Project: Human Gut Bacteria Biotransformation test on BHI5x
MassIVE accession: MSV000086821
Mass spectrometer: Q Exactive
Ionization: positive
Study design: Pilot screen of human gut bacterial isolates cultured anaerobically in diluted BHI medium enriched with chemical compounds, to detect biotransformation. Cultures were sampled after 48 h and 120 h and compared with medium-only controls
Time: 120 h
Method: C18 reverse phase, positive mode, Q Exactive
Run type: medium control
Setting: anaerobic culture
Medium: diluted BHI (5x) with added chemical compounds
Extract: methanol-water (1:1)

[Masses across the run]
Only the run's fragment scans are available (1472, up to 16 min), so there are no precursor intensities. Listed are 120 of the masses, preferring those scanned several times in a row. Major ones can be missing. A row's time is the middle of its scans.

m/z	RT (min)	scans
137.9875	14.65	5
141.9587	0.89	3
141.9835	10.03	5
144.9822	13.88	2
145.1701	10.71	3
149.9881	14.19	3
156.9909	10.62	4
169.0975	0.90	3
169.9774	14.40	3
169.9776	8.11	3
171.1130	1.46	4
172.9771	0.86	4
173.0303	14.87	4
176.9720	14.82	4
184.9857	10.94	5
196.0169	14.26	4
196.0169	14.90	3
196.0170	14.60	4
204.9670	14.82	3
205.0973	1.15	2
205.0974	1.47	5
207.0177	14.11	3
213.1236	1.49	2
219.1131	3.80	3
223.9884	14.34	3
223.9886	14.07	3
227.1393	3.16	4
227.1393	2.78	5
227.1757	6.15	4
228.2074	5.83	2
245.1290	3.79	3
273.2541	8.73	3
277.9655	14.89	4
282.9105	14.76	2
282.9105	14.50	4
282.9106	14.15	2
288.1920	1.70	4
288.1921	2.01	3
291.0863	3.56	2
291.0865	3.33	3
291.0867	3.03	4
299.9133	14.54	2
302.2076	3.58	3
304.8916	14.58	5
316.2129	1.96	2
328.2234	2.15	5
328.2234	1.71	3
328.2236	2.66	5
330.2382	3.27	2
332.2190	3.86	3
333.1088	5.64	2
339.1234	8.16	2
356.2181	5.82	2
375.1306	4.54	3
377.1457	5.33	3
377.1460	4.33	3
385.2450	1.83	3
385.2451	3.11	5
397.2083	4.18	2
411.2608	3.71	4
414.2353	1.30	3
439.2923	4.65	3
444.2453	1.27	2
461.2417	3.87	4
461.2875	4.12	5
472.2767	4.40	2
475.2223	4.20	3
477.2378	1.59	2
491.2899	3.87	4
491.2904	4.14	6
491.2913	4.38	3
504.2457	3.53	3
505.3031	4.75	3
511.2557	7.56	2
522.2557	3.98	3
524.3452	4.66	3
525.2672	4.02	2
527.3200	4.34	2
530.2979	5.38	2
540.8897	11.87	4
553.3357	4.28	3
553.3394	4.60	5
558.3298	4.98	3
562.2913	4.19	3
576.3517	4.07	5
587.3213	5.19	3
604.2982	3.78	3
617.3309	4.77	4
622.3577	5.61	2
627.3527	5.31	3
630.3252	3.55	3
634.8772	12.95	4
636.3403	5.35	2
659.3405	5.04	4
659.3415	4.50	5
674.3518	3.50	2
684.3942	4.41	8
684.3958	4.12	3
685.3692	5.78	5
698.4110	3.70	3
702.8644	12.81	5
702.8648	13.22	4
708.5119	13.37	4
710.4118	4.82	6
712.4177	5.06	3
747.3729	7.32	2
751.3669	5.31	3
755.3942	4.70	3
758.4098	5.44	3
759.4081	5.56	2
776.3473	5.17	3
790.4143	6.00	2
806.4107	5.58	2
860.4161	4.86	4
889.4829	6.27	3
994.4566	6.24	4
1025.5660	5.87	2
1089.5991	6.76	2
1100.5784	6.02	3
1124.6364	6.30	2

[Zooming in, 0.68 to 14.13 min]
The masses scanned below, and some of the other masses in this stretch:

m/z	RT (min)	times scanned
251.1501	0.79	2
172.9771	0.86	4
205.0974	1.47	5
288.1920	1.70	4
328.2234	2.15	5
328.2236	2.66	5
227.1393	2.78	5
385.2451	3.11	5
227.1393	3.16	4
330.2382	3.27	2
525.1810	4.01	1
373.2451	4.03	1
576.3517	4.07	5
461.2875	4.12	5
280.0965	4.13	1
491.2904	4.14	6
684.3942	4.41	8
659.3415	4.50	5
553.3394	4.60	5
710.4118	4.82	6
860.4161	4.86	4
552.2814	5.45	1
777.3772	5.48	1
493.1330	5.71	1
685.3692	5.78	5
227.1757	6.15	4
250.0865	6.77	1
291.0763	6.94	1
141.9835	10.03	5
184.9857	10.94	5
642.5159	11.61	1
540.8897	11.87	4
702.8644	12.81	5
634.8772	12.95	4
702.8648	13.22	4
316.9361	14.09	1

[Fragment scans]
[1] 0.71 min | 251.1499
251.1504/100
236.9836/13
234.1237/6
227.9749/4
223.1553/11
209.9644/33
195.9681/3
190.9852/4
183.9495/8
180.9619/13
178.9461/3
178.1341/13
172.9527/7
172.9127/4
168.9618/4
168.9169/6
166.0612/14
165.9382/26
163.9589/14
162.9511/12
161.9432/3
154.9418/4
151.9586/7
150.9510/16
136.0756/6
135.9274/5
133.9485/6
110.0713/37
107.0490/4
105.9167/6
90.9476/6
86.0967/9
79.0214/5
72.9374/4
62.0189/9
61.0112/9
Best ion formula, uncertain: C12H19N4O2+. This scan alone may not settle the call.

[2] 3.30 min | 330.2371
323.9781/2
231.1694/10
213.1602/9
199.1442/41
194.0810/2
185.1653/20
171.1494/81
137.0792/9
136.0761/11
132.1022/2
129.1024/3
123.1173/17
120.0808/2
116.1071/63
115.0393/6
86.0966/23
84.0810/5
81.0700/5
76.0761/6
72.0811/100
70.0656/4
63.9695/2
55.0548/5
Small ions: 171.1494 C9H19N2O+, 123.1173 C9H15+, 116.1071 C6H14NO+, 115.0393 C5H7O3+, 86.0966 C5H12N+, 76.0761 C3H10NO+, 72.0811 C4H10N+. Often a marker: 86.0966 (leucine or isoleucine immonium); isomers are possible.

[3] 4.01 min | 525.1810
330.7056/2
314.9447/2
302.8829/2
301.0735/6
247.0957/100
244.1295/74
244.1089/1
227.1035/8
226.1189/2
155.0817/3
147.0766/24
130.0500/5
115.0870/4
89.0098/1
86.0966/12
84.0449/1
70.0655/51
Small ions: 147.0766 C5H11N2O3+, 86.0966 C5H12N+, 70.0655 C4H8N+. Often a marker: 70.0655 (proline immonium); isomers are possible. Formula candidates: C26H29N4O6S+, score 0.18.

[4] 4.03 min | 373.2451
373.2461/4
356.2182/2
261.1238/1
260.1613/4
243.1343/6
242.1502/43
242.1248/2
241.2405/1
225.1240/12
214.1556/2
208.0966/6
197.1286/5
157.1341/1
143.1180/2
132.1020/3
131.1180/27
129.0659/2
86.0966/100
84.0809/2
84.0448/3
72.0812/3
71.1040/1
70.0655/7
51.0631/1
Tentatively Gln-Leu-Ile, CCC(C)C(NC(=O)C(CC(C)C)NC(=O)C(N)CCC(N)=O)C(=O)O or a related isomer (C17H32N4O5, [M+H]+).
Peak assignments:
- 70.0655: C4H8N+
- 86.0966: C5H12N+
- 131.1180: C6H15N2O+
- 197.1286: C10H17N2O2+ loss of C7H16N2O3
- 225.1240: C11H17N2O3+ loss of C6H16N2O2
- 242.1502: C11H20N3O3+ loss of C6H13NO2
- 243.1343: C11H19N2O4+ loss of C6H14N2O
- 260.1613: C11H22N3O4+ loss of C6H11NO
- 373.2461: precursor

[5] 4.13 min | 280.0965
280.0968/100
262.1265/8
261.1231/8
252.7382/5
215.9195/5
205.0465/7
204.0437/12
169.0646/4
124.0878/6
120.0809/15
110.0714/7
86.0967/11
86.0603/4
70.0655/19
Small ions: 120.0809 C8H10N+, 110.0714 C5H8N3+, 86.0967 C5H12N+, 86.0603 C4H8NO+, 70.0655 C4H8N+. Often a marker: 120.0809 (phenylalanine immonium), 110.0714 (histidine immonium), 86.0967 (leucine or isoleucine immonium); isomers are possible.

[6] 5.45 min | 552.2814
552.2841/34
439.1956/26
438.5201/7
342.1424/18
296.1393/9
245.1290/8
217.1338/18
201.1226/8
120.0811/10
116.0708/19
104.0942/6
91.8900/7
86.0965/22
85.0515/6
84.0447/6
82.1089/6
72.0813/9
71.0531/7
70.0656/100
Best ion formula, uncertain: C27H39N5NaO6+.
Peak assignments:
- 70.0656: C4H8N+
- 72.0813: C4H10N+
- 84.0447: C4H6NO+
- 86.0965: C5H12N+
- 116.0708: C5H10NO2+
- 120.0811: C8H10N+
- 217.1338: C13H17N2O+
- 245.1290: C14H17N2O2+
- 296.1393: C17H18N3O2+
- 342.1424: C16H21N3NaO4+
- 439.1956: C21H28N4NaO5+ loss of C6H11NO
- 552.2841: precursor

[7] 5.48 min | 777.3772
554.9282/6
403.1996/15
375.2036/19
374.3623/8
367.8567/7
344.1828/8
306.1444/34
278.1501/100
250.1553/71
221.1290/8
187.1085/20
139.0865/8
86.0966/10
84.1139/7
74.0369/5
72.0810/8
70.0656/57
Small ions: 139.0865 C7H11N2O+, 86.0966 C5H12N+, 72.0810 C4H10N+, 70.0656 C4H8N+. Often a marker: 70.0656 (proline immonium); isomers are possible.

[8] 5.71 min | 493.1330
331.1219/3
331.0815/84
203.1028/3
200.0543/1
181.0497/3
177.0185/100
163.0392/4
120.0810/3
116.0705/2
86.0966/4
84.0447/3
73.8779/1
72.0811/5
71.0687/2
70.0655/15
Small ions: 72.0811 C4H10N+, 70.0655 C4H8N+. Often a marker: 70.0655 (proline immonium); isomers are possible.

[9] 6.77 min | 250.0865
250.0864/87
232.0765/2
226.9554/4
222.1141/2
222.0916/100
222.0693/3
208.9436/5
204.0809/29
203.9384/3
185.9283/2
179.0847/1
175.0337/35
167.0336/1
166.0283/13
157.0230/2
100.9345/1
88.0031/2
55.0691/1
Ion C16H12NO2+, likely [M+H]+ of C16H11NO2; structure open.
Peak assignments:
- 204.0809: C15H10N+ loss of CH2O2
- 222.0916: C15H12NO+ loss of CO
- 250.0864: precursor

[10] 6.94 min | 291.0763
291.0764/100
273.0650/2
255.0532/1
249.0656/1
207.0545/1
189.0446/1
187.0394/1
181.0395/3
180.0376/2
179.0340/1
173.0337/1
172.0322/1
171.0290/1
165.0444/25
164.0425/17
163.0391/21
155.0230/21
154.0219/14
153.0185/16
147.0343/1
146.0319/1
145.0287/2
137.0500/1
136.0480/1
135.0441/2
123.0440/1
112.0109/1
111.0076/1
Small ions: 111.0076 C5H3O3+. Formula candidates: C9H15N4O5S+, score 0.33.

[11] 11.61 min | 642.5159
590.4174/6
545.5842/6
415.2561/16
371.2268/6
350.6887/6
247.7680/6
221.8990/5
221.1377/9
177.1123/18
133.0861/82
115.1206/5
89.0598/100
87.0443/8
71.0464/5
Ion C33H72NO10+, likely [M+NH4]+ of C33H68O10; structure open.
Chance of each structure for C33H68O10 [M+NH4]+:
- CCCCCCCCCCCCCCCOCCOCCOCCOCCOCCOCCOCCOCCOCCO (46%)
- CCCCCCCCCCCCCC(C)OCCOCCOCCOCCOCCOCCOCCOCCOCCO (in silico) (3%)
- not listed (51%)
Peak assignments:
- 87.0443: C4H7O2+
- 89.0598: C4H9O2+
- 133.0861: C6H13O3+
- 177.1123: C8H17O4+
- 221.1377: C10H21O5+
- 371.2268: C16H35O9+

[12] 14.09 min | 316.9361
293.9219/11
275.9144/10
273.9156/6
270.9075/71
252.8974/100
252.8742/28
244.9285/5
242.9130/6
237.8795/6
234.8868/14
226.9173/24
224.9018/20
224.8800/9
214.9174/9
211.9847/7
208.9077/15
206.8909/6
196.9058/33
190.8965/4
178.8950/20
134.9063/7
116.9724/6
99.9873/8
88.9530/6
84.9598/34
Reads as inorganic or metal-containing ion.

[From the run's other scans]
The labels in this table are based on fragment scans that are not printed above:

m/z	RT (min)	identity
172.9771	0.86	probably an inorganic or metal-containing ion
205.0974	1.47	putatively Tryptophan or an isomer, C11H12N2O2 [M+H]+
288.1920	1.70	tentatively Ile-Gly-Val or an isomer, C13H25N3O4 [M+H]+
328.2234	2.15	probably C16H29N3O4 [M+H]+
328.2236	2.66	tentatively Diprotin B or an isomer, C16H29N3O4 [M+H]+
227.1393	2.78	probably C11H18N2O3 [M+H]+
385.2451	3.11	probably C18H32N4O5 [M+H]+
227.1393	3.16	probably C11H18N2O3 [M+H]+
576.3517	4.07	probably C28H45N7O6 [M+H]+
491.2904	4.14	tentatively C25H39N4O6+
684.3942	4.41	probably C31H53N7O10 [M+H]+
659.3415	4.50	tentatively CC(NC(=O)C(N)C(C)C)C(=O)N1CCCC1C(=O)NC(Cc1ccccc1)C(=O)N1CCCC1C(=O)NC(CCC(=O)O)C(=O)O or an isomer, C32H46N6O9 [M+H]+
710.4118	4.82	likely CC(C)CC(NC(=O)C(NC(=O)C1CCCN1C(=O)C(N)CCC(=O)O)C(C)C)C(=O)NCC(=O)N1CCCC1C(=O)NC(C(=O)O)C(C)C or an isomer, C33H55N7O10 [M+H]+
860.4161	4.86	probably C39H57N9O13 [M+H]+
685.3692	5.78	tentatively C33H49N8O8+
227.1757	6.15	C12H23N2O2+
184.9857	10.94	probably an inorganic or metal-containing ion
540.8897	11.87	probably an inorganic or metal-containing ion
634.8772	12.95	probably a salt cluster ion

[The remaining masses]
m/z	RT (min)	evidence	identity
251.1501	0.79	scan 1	tentatively C12H19N4O2+
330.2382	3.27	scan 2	unknown
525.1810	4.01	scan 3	unknown
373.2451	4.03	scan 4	tentatively Gln-Leu-Ile or an isomer, C17H32N4O5 [M+H]+
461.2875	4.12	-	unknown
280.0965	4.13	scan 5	unknown
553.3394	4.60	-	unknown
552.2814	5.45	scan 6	tentatively C27H39N5NaO6+
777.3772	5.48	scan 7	unknown
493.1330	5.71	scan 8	unknown
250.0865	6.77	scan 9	probably C16H11NO2 [M+H]+
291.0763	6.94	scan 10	unknown
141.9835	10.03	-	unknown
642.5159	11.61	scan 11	probably C33H68O10 [M+NH4]+, in a PEG-type series, so probably a contaminant
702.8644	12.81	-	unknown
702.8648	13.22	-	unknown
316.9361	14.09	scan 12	probably an inorganic or metal-containing ion